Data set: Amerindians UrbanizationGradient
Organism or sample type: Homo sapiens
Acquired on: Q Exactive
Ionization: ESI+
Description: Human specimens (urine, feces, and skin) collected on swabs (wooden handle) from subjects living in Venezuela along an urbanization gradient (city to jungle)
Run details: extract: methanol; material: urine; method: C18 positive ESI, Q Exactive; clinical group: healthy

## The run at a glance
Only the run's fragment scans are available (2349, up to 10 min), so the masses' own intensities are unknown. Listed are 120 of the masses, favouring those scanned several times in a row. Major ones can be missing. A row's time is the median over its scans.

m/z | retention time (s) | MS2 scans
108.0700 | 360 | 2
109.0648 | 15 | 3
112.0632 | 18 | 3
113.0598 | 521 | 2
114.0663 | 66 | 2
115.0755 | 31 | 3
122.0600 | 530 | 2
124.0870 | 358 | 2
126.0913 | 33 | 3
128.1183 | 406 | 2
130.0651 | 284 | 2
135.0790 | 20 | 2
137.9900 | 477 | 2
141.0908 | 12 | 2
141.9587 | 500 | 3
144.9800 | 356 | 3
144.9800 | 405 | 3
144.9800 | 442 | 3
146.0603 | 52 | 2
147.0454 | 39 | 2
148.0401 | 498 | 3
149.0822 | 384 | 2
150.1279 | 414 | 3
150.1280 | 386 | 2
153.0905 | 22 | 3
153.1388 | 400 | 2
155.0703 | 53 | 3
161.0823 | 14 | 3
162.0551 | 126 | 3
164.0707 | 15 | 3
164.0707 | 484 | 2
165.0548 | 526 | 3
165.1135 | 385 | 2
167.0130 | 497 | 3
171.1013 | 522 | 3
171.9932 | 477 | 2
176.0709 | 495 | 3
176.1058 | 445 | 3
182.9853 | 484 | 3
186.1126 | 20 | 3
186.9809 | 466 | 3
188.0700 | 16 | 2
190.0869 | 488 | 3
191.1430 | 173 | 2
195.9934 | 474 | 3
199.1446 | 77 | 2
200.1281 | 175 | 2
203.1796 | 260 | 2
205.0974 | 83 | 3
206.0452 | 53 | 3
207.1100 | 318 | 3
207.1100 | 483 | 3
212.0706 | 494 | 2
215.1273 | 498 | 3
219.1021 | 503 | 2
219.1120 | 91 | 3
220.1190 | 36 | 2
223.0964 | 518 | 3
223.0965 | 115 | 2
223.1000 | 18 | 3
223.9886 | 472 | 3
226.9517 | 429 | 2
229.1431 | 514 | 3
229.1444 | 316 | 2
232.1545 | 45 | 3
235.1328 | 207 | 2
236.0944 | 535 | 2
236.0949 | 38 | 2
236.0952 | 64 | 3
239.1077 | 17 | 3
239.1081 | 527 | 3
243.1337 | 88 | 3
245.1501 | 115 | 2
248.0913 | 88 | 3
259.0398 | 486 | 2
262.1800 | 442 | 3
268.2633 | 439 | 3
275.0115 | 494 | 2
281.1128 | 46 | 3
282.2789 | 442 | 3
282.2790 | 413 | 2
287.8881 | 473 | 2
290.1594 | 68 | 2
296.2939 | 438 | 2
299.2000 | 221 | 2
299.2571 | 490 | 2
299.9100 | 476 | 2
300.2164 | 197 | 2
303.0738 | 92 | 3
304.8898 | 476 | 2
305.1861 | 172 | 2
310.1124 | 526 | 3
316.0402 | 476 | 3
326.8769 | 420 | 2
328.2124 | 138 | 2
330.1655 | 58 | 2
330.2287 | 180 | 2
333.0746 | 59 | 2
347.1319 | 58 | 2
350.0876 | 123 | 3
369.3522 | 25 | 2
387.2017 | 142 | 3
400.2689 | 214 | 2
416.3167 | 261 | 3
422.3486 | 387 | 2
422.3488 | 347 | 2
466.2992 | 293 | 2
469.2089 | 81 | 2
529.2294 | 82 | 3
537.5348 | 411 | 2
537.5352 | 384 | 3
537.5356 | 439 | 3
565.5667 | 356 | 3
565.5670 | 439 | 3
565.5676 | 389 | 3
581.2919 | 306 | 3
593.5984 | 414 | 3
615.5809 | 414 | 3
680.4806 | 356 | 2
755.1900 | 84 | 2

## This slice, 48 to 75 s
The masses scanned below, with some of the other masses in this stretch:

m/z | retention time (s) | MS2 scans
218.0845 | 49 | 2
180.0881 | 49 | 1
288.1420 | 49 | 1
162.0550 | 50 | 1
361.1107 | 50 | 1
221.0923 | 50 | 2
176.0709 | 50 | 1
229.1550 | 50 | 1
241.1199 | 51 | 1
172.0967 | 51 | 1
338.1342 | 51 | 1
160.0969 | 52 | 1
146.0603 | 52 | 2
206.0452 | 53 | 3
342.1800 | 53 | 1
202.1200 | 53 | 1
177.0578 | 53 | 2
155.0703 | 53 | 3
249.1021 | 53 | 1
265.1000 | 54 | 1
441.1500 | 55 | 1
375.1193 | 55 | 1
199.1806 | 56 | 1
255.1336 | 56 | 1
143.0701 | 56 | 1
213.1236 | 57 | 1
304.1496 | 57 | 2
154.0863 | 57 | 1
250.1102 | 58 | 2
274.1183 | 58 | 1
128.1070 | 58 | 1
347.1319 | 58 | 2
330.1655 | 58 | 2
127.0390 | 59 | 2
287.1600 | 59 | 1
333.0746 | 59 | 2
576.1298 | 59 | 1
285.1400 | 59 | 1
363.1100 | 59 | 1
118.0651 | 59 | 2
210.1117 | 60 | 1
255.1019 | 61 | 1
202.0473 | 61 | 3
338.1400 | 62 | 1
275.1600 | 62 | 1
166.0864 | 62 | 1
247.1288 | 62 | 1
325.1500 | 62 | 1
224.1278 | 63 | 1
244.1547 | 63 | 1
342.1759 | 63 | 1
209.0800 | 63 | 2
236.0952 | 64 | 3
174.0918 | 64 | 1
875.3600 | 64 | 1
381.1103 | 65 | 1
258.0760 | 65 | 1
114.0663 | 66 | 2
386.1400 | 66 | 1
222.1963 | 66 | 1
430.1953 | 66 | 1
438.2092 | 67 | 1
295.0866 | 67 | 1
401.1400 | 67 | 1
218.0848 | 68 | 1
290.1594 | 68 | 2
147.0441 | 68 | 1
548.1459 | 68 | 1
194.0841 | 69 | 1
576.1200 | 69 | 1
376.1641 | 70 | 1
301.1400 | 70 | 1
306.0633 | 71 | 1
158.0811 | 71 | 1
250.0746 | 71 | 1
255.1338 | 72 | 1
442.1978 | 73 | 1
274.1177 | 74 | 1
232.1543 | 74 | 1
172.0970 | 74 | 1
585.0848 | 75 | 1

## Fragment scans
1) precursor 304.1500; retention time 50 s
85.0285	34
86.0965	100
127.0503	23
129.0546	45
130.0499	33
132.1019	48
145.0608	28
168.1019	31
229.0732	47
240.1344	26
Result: Likely formula C12H21N3O6 ([M+H]+, ion C12H22N3O6+). A better scan would help confirm this.
Assigned peaks:
  m/z 240.1344 C11H18N3O3+ (CH2O2 + H2O lost)
  m/z 168.1019 C9H14NO2+
  m/z 145.0608 C5H9N2O3+
  m/z 132.1019 C6H14NO2+
  m/z 130.0499 C5H8NO3+
  m/z 129.0546 C6H9O3+
  m/z 127.0503 C5H7N2O2+
  m/z 86.0965 C5H12N+
  m/z 85.0285 C4H5O2+

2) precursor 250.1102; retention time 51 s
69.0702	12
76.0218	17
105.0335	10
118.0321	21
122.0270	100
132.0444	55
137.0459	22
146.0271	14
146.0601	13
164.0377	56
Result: Best ion formula, uncertain: C10H20NO4S+. A better scan would help confirm this.
Assigned peaks:
  m/z 164.0377 C5H10NO3S+ (C5H10O lost)
  m/z 146.0601 C9H8NO+
  m/z 146.0271 C5H8NO2S+
  m/z 132.0444 C8H6NO+
  m/z 122.0270 C3H8NO2S+
  m/z 118.0321 C4H8NOS+
  m/z 105.0335 C7H5O+
  m/z 76.0218 C2H6NS+
  m/z 69.0702 C5H9+

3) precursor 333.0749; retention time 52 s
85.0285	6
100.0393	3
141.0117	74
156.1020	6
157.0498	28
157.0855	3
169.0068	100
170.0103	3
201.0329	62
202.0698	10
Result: Likely COC(=O)Cc1cn(C2OC(CO)C(O)C2O)c(=S)[nH]c1=O (C12H16N2O7S, [M+H]+).
Ranked candidates:
  COC(=O)Cc1cn(C2OC(CO)C(O)C2O)c(=S)[nH]c1=O as [M+H]+ (0.73)
  COC(=O)CSc1[nH]c(=O)cc[n+]1C1OC(CO)C(O)C1O as [M+H]+ (0.04)
  none of these (0.23)
Assigned peaks:
  m/z 201.0329 C7H9N2O3S+ (*n1cc(CC(=O)OC)c(=O)[nH]c1=S)
  m/z 169.0068 C6H5N2O2S+
  m/z 157.0498 C7H9O4+
  m/z 156.1020 C8H14NO2+
  m/z 141.0117 C5H5N2OS+
  m/z 85.0285 C4H5O2+

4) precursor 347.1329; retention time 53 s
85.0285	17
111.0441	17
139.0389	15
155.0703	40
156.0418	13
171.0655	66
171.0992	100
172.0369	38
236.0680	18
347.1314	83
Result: Fragments with one fitting formula: 155.0703 C8H11O3+, 111.0441 C6H7O2+, 85.0285 C4H5O2+.

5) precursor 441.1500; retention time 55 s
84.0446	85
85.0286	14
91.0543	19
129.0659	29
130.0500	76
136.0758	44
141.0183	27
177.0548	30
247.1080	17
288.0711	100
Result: Likely formula C19H24N2O10 ([M+H]+, ion C19H25N2O10+).
Ranked candidates for C19H24N2O10 [M+H]+:
  NC(=O)CCC(NC(=O)Cc1ccccc1)C(=O)OC1OC(C(=O)O)C(O)C(O)C1O (in silico) (0.13)
  none of these (0.87)
Assigned peaks:
  m/z 288.0711 C11H14NO8+
  m/z 247.1080 C13H15N2O3+
  m/z 177.0548 C10H9O3+
  m/z 141.0183 C6H5O4+
  m/z 136.0758 C8H10NO+
  m/z 130.0500 C5H8NO3+
  m/z 129.0659 C5H9N2O2+
  m/z 91.0543 C7H7+
  m/z 85.0286 C4H5O2+
  m/z 84.0446 C4H6NO+

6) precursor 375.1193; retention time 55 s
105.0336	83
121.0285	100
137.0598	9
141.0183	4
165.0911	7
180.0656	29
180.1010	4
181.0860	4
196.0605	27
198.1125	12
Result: Formula candidates: C18H19N2O7+ 0.38.

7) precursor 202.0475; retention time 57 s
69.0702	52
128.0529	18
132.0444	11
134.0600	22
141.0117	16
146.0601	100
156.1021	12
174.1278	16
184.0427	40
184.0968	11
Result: Best ion formula, uncertain: C9H9NNaO3+. Another ion of the same compound would help confirm this.

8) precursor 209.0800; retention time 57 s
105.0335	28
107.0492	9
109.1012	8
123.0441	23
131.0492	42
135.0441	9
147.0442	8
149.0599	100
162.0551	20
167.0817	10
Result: The ion is C11H13O4+.
Assigned peaks:
  m/z 149.0599 C9H9O2+ (C2H4O2 lost)
  m/z 147.0442 C9H7O2+ (C2H6O2 lost)
  m/z 135.0441 C8H7O2+ (C3H6O2 lost)
  m/z 131.0492 C9H7O+ (C2H6O3 lost)
  m/z 123.0441 C7H7O2+ (C4H6O2 lost)
  m/z 109.1012 C8H13+ (C3O4 lost)
  m/z 107.0492 C7H7O+
  m/z 105.0335 C7H5O+

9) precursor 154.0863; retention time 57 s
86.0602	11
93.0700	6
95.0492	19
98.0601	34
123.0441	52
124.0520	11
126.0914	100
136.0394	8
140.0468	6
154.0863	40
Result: The ion is C8H12NO2+.
Assigned peaks:
  m/z 154.0863 C8H12NO2+ (precursor)
  m/z 126.0914 C7H12NO+ (CO lost)
  m/z 124.0520 C7H8O2+•
  m/z 123.0441 C7H7O2+ (CH5N lost)
  m/z 98.0601 C5H8NO+ (C3H4O lost)
  m/z 95.0492 C6H7O+ (C2H5NO lost)
  m/z 93.0700 C7H9+ (CH3NO2 lost)
  m/z 86.0602 C4H8NO+ (C4H4O lost)

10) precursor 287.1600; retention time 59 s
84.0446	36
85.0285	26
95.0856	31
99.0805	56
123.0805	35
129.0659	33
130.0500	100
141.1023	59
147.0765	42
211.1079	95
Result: Likely formula C13H22N2O5 ([M+H]+, ion C13H23N2O5+).
Assigned peaks:
  m/z 211.1079 C10H15N2O3+ (C3H8O2 lost)
  m/z 147.0765 C5H11N2O3+
  m/z 141.1023 C7H13N2O+
  m/z 130.0500 C5H8NO3+
  m/z 129.0659 C5H9N2O2+
  m/z 123.0805 C8H11O+
  m/z 99.0805 C6H11O+
  m/z 95.0856 C7H11+
  m/z 85.0285 C4H5O2+
  m/z 84.0446 C4H6NO+

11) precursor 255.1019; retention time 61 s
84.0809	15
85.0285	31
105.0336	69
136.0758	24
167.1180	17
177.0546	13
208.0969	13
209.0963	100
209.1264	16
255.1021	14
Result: Mass differences fit CH2O2 to 209.0963, C6H6 to 177.0546. Fragments with one fitting formula: 167.1180 C9H15N2O+, 136.0758 C8H10NO+, 85.0285 C4H5O2+, 84.0809 C5H10N+.

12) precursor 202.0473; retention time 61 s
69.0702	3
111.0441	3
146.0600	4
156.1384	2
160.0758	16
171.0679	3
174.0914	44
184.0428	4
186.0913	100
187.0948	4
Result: Best ion formula, uncertain: C9H9NNaO3+. Another ion of the same compound would help confirm this. Much of the strong signal is not assigned to this ion.

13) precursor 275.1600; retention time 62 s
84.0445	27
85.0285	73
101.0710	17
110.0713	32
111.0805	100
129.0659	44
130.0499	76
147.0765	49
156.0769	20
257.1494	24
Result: Likely formula C12H22N2O5 ([M+H]+, ion C12H23N2O5+).
Assigned peaks:
  m/z 257.1494 C12H21N2O4+ (H2O lost)
  m/z 147.0765 C5H11N2O3+
  m/z 130.0499 C5H8NO3+
  m/z 129.0659 C5H9N2O2+
  m/z 111.0805 C7H11O+
  m/z 101.0710 C4H9N2O+
  m/z 85.0285 C4H5O2+
  m/z 84.0445 C4H6NO+

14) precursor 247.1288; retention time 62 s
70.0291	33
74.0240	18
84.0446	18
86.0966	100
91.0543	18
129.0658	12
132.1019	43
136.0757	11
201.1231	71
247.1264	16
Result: Likely formula C10H18N2O5 ([M+H]+, ion C10H19N2O5+).
Ranked candidates for C10H18N2O5 [M+H]+:
  beta-Aspartylleucine, CC(C)CC(NC(=O)CC(N)C(=O)O)C(=O)O (0.43)
  Asp-Ile, CCC(C)C(NC(=O)C(N)CC(=O)O)C(=O)O (0.03)
  none of these (0.54)
Assigned peaks:
  m/z 247.1264 C10H19N2O5+ (precursor)
  m/z 201.1231 C9H17N2O3+ (CH2O2 lost)
  m/z 136.0757 C8H10NO+
  m/z 132.1019 C6H14NO2+
  m/z 129.0658 C5H9N2O2+
  m/z 91.0543 C7H7+
  m/z 86.0966 C5H12N+
  m/z 84.0446 C4H6NO+
  m/z 74.0240 C2H4NO2+
  m/z 70.0291 C3H4NO+

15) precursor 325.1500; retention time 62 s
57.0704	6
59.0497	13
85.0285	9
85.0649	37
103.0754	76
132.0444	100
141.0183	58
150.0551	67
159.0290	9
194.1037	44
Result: Likely formula C13H24O9 ([M+H]+, ion C13H25O9+). Much of the strong signal is not assigned to this ion.

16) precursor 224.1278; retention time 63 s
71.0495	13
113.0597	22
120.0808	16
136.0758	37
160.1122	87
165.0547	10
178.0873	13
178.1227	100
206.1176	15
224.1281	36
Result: The ion is C12H18NO3+.
Assigned peaks:
  m/z 224.1281 C12H18NO3+ (precursor)
  m/z 206.1176 C12H16NO2+ (H2O lost)
  m/z 178.1227 C11H16NO+ (CH2O2 lost)
  m/z 178.0873 C10H12NO2+ (C2H6O lost)
  m/z 165.0547 C9H9O3+ (C3H9N lost)
  m/z 160.1122 C11H14N+ (CH2O2 + H2O lost)
  m/z 136.0758 C8H10NO+ (C4H8O2 lost)
  m/z 120.0808 C8H10N+
  m/z 113.0597 C6H9O2+
  m/z 71.0495 C4H7O+

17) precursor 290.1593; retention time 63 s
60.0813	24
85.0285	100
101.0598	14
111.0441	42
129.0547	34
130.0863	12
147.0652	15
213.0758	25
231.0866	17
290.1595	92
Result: Level 3: CAR 6:1;O2 | C13H23NO6 | [M+H]+.
Assigned peaks:
  m/z 290.1595 C13H24NO6+ (precursor)
  m/z 231.0866 C10H15O6+ (C3H9N lost)
  m/z 213.0758 C10H13O5+
  m/z 147.0652 C6H11O4+
  m/z 130.0863 C6H12NO2+
  m/z 129.0547 C6H9O3+
  m/z 111.0441 C6H7O2+
  m/z 101.0598 C5H9O2+
  m/z 85.0285 C4H5O2+
  m/z 60.0813 C3H10N+

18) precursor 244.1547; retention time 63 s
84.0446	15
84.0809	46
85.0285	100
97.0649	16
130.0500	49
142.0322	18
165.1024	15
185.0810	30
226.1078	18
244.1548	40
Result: Level 3: CAR 5:1 | C12H21NO4 | [M+H]+.
Assigned peaks:
  m/z 244.1548 C12H22NO4+ (precursor)
  m/z 185.0810 C9H13O4+ (C3H9N lost)
  m/z 130.0500 C5H8NO3+
  m/z 97.0649 C6H9O+
  m/z 85.0285 C4H5O2+
  m/z 84.0809 C5H10N+
  m/z 84.0446 C4H6NO+

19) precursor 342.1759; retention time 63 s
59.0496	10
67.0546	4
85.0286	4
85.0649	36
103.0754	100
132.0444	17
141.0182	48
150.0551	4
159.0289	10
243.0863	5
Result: Elutes with scan 15, and together they fit one molecule, C13H24O9, as [M+H]+ there and [M+NH4]+ here. That would make the ion C13H28NO9+.
Assigned peaks:
  m/z 243.0863 C11H15O6+
  m/z 159.0289 C6H7O5+
  m/z 150.0551 C8H8NO2+
  m/z 141.0182 C6H5O4+
  m/z 103.0754 C5H11O2+
  m/z 85.0649 C5H9O+
  m/z 85.0286 C4H5O2+
  m/z 67.0546 C5H7+
  m/z 59.0496 C3H7O+

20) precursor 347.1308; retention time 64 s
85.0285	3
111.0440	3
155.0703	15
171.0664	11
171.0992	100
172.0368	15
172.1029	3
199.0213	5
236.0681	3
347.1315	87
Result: Appears at about the same time as scan 15, and the two masses fit one molecule, C13H24O9, as [M+H]+ there and [M+Na]+ here. So this ion is probably C13H24NaO9+.
Assigned peaks:
  m/z 347.1315 C13H24NaO9+ (precursor)
  m/z 199.0213 C6H8NaO6+
  m/z 172.0368 C7H8O5+•
  m/z 171.0992 C7H16NaO3+
  m/z 155.0703 C8H11O3+

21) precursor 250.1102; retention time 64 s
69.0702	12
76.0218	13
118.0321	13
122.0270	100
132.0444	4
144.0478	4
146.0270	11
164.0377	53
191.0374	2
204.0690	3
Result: Likely formula C10H19NO4S ([M+H]+, ion C10H20NO4S+).
Ranked candidates for C10H19NO4S [M+H]+:
  N-acetylfelinine*, CC(=O)NC(CSC(C)(C)CCO)C(=O)O (0.17)
  CC(=O)NC(CSCCC(C)(C)O)C(=O)O (0.04)
  none of these (0.79)
Assigned peaks:
  m/z 164.0377 C5H10NO3S+ (C5H10O lost)
  m/z 146.0270 C5H8NO2S+
  m/z 122.0270 C3H8NO2S+
  m/z 118.0321 C4H8NOS+
  m/z 76.0218 C2H6NS+
  m/z 69.0702 C5H9+

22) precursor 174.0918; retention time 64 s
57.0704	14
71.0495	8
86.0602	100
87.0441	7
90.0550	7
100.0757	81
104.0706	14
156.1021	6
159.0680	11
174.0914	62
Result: Best ion formula, uncertain: C11H12NO+. A better scan would help confirm this.
Assigned peaks:
  m/z 174.0914 C11H12NO+ (precursor)
  m/z 159.0680 C10H9NO+•
  m/z 86.0602 C4H8NO+ (C7H4 lost)
  m/z 71.0495 C4H7O+

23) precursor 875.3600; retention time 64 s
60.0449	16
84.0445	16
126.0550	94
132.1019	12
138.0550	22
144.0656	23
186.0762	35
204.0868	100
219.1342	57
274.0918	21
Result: Best ion formula, uncertain: C34H59N4O22+.
Assigned peaks:
  m/z 274.0918 C11H16NO7+
  m/z 219.1342 C9H19N2O4+
  m/z 204.0868 C8H14NO5+
  m/z 186.0762 C8H12NO4+
  m/z 144.0656 C6H10NO3+
  m/z 138.0550 C7H8NO2+
  m/z 132.1019 C6H14NO2+
  m/z 126.0550 C6H8NO2+
  m/z 84.0445 C4H6NO+
  m/z 60.0449 C2H6NO+

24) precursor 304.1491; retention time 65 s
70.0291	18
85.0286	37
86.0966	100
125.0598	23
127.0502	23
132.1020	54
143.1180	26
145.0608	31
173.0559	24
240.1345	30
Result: Likely formula C12H21N3O6 ([M+H]+, ion C12H22N3O6+).
Assigned peaks:
  m/z 240.1345 C11H18N3O3+ (CH2O2 + H2O lost)
  m/z 173.0559 C6H9N2O4+
  m/z 145.0608 C5H9N2O3+
  m/z 143.1180 C7H15N2O+
  m/z 132.1020 C6H14NO2+
  m/z 127.0502 C5H7N2O2+
  m/z 125.0598 C7H9O2+
  m/z 86.0966 C5H12N+
  m/z 85.0286 C4H5O2+
  m/z 70.0291 C3H4NO+

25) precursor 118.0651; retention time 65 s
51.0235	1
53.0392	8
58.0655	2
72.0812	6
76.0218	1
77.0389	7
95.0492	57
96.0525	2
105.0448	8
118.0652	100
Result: Best ion formula, uncertain: C8H8N+.

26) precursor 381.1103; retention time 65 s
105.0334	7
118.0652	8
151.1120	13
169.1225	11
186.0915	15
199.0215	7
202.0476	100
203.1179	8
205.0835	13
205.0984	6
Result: Fragments with one fitting formula: 169.1225 C10H17O2+, 151.1120 C10H15O+, 118.0652 C8H8N+.

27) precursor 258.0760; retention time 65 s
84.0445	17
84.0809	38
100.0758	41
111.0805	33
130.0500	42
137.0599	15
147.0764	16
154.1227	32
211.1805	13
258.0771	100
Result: Likely formula C9H17NO4S ([M+Na]+, ion C9H17NNaO4S+). Another ion of the same compound would help confirm this.
Assigned peaks:
  m/z 258.0771 C9H17NNaO4S+ (precursor)
  m/z 154.1227 C9H16NO+
  m/z 137.0599 C8H9O2+
  m/z 130.0500 C5H8NO3+
  m/z 111.0805 C7H11O+
  m/z 100.0758 C5H10NO+
  m/z 84.0809 C5H10N+
  m/z 84.0445 C4H6NO+

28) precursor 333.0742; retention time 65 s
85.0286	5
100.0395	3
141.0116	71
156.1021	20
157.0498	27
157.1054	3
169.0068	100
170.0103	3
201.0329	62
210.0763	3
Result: Likely COC(=O)Cc1cn(C2OC(CO)C(O)C2O)c(=S)[nH]c1=O (C12H16N2O7S, [M+H]+).
Ranked candidates:
  COC(=O)Cc1cn(C2OC(CO)C(O)C2O)c(=S)[nH]c1=O as [M+H]+ (0.73)
  COC(=O)CSc1[nH]c(=O)cc[n+]1C1OC(CO)C(O)C1O as [M+H]+ (0.04)
  none of these (0.23)
Assigned peaks:
  m/z 201.0329 C7H9N2O3S+ (*n1cc(CC(=O)OC)c(=O)[nH]c1=S)
  m/z 169.0068 C6H5N2O2S+
  m/z 157.0498 C7H9O4+
  m/z 156.1021 C8H14NO2+
  m/z 141.0116 C5H5N2OS+
  m/z 85.0286 C4H5O2+

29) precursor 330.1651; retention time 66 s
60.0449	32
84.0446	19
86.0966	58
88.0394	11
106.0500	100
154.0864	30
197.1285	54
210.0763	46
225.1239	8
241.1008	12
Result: The ion is C14H24N3O6+.
Assigned peaks:
  m/z 225.1239 C11H17N2O3+
  m/z 210.0763 C10H12NO4+
  m/z 197.1285 C10H17N2O2+
  m/z 154.0864 C8H12NO2+
  m/z 106.0500 C3H8NO3+
  m/z 88.0394 C3H6NO2+
  m/z 86.0966 C5H12N+
  m/z 84.0446 C4H6NO+
  m/z 60.0449 C2H6NO+

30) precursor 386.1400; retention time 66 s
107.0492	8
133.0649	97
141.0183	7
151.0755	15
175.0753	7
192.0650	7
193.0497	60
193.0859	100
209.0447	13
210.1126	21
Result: Fragments with one fitting formula: 107.0492 C7H7O+. Formula candidates: C21H21FNO5+ 0.29.

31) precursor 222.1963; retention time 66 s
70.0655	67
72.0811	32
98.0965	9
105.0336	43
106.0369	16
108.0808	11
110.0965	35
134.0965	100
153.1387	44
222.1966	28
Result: The ion is C13H24N3+.
Assigned peaks:
  m/z 222.1966 C13H24N3+ (precursor)
  m/z 153.1387 C9H17N2+ (C4H7N lost)
  m/z 134.0965 C9H12N+ (C4H12N2 lost)
  m/z 110.0965 C7H12N+
  m/z 108.0808 C7H10N+
  m/z 98.0965 C6H12N+
  m/z 72.0811 C4H10N+
  m/z 70.0655 C4H8N+

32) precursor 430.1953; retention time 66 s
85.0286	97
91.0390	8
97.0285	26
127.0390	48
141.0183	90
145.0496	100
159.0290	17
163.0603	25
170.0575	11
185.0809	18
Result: Fragments with one fitting formula: 127.0390 C6H7O3+, 97.0285 C5H5O2+, 91.0390 C3H7O3+, 85.0286 C4H5O2+.

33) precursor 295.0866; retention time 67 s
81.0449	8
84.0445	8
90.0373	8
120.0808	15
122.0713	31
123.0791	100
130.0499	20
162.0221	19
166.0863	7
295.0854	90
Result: Best ion formula, uncertain: C12H15N4O3S+.
Ranked candidates for C12H14N4O3S [M+H]+:
  Cc1ncc(Cn2c(C)c(CC(=O)O)sc2=O)c(N)n1 (in silico) (0.13)
  none of these (0.87)
Assigned peaks:
  m/z 295.0854 C12H15N4O3S+ (precursor)
  m/z 166.0863 C9H12NO2+
  m/z 162.0221 C5H8NO3S+
  m/z 130.0499 C5H8NO3+
  m/z 123.0791 C6H9N3+•
  m/z 122.0713 C6H8N3+
  m/z 120.0808 C8H10N+
  m/z 90.0373 C3H8NS+
  m/z 84.0445 C4H6NO+
  m/z 81.0449 C4H5N2+

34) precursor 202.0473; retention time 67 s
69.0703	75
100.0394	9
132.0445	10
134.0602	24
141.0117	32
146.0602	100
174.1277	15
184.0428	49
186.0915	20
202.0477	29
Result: Best ion formula, uncertain: C9H9NNaO3+. Another ion of the same compound would help confirm this.

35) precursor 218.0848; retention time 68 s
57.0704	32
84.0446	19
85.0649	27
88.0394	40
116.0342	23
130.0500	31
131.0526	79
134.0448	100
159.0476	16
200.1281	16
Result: Best ion formula, uncertain: C9H16NO3S+.
Assigned peaks:
  m/z 159.0476 C7H11O2S+ (C2H5NO lost)
  m/z 131.0526 C6H11OS+ (C3H5NO2 lost)
  m/z 130.0500 C5H8NO3+ (C4H8S lost)
  m/z 116.0342 C4H6NO3+
  m/z 88.0394 C3H6NO2+
  m/z 85.0649 C5H9O+
  m/z 84.0446 C4H6NO+
  m/z 57.0704 C4H9+

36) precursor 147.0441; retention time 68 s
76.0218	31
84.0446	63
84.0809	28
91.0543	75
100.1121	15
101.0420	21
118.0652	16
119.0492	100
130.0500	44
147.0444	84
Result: Mass differences fit CO to 119.0492. Fragments with one fitting formula: 91.0543 C7H7+, 84.0809 C5H10N+, 84.0446 C4H6NO+.

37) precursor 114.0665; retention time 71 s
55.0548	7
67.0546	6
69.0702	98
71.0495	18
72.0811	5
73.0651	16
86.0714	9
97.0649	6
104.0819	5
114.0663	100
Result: Best ion formula, uncertain: C4H8N3O+. A better scan would help confirm this.

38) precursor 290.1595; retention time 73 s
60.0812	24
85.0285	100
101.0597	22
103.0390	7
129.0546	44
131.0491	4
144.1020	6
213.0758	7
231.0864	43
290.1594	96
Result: Tentatively the lipid CAR 6:1;O2 (C13H23NO6, [M+H]+).
Assigned peaks:
  m/z 290.1594 C13H24NO6+ (precursor)
  m/z 231.0864 C10H15O6+ (C3H9N lost)
  m/z 213.0758 C10H13O5+
  m/z 144.1020 C7H14NO2+
  m/z 129.0546 C6H9O3+
  m/z 103.0390 C4H7O3+
  m/z 101.0597 C5H9O2+
  m/z 85.0285 C4H5O2+
  m/z 60.0812 C3H10N+

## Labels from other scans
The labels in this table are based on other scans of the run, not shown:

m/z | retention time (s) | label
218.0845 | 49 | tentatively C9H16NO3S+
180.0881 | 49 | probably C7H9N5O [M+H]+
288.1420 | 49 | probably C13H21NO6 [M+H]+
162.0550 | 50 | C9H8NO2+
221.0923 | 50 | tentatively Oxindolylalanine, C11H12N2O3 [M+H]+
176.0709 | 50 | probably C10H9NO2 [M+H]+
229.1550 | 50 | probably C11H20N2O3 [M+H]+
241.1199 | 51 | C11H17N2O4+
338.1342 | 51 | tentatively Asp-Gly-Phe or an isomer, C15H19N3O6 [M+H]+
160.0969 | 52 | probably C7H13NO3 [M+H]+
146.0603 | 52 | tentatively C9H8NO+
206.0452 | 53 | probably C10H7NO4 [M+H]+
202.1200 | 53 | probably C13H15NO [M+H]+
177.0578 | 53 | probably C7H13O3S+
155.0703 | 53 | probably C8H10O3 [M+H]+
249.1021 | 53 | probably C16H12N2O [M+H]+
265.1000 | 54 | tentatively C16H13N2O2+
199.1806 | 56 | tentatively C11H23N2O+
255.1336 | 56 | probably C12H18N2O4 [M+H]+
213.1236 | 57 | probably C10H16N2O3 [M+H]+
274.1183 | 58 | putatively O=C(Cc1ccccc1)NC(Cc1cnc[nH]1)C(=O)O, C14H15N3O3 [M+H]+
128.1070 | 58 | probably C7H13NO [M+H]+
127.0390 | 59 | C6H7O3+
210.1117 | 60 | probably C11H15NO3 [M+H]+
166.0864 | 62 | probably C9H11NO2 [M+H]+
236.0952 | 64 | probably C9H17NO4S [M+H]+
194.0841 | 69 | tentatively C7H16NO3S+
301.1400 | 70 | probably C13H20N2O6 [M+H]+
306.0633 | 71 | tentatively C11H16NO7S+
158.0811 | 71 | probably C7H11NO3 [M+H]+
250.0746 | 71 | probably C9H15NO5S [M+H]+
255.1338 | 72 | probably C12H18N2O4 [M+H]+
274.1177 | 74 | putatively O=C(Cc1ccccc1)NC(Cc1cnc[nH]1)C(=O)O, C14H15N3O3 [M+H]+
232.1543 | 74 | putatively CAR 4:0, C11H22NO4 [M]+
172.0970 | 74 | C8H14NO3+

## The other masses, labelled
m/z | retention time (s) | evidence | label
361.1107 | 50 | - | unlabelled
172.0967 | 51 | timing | probably [M+NH4]+ of the molecule that gives 155.0703 (C8H10O3)
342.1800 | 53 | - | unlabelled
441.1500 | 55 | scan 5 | probably C19H24N2O10 [M+H]+
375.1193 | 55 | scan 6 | unlabelled
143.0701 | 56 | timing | probably [M+H-NH3]+ of the molecule that gives 160.0969 (C7H13NO3)
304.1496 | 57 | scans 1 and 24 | probably C12H21N3O6 [M+H]+
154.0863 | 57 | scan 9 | C8H12NO2+
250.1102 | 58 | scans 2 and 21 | probably C10H19NO4S [M+H]+
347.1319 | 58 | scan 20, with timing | probably [M+Na]+ of the molecule that gives 325.1500 (C13H24O9)
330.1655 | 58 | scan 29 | C14H24N3O6+
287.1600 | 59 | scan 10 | probably C13H22N2O5 [M+H]+
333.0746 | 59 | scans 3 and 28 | likely COC(=O)Cc1cn(C2OC(CO)C(O)C2O)c(=S)[nH]c1=O, C12H16N2O7S [M+H]+
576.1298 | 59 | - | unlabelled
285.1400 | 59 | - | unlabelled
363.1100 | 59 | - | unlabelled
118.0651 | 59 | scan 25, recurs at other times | tentatively C8H8N+ (perhaps background, or a peak's tail)
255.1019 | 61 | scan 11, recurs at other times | unlabelled (perhaps background, or a peak's tail)
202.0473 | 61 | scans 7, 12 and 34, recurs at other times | tentatively C9H9NNaO3+ (perhaps background, or a peak's tail)
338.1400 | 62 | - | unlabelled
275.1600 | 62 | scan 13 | probably C12H22N2O5 [M+H]+
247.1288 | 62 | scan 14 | probably C10H18N2O5 [M+H]+
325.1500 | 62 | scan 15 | probably C13H24O9 [M+H]+ (the spectrum may be mixed)
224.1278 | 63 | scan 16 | C12H18NO3+
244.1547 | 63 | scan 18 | CAR 5:1, C12H21NO4 [M+H]+
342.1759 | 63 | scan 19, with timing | probably [M+NH4]+ of the molecule that gives 325.1500 (C13H24O9)
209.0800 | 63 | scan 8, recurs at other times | C11H13O4+ (perhaps background, or a peak's tail)
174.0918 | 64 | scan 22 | tentatively C11H12NO+
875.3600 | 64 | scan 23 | tentatively C34H59N4O22+
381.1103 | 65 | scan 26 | unlabelled
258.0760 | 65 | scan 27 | probably C9H17NO4S [M+Na]+
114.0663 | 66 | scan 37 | tentatively C4H8N3O+
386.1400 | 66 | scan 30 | unlabelled
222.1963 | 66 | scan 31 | C13H24N3+
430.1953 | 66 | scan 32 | unlabelled
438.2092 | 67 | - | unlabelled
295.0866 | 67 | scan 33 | tentatively C12H15N4O3S+
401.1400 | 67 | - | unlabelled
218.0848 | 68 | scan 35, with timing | probably [M+H-H2O]+ of the molecule that gives 236.0952 (C9H17NO4S)
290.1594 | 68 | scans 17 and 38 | CAR 6:1;O2, C13H23NO6 [M+H]+
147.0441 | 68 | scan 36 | unlabelled
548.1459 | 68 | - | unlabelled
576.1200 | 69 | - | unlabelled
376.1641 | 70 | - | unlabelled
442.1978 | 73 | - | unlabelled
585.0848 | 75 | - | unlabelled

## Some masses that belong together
- At 52 s, 2 masses probably come from one molecule, C7H13NO3: 160.0969 [M+H]+ and 143.0701 [M+H-NH3]+.
- At 53 s, 2 masses probably come from one molecule, C8H10O3: 155.0703 [M+H]+ and 172.0967 [M+NH4]+.
- At 62 s, 3 masses probably come from one molecule, C13H24O9: 325.1500 [M+H]+, 347.1319 [M+Na]+ and 342.1759 [M+NH4]+.
- At 64 s, 2 masses probably come from one molecule, C9H17NO4S: 236.0952 [M+H]+ and 218.0848 [M+H-H2O]+.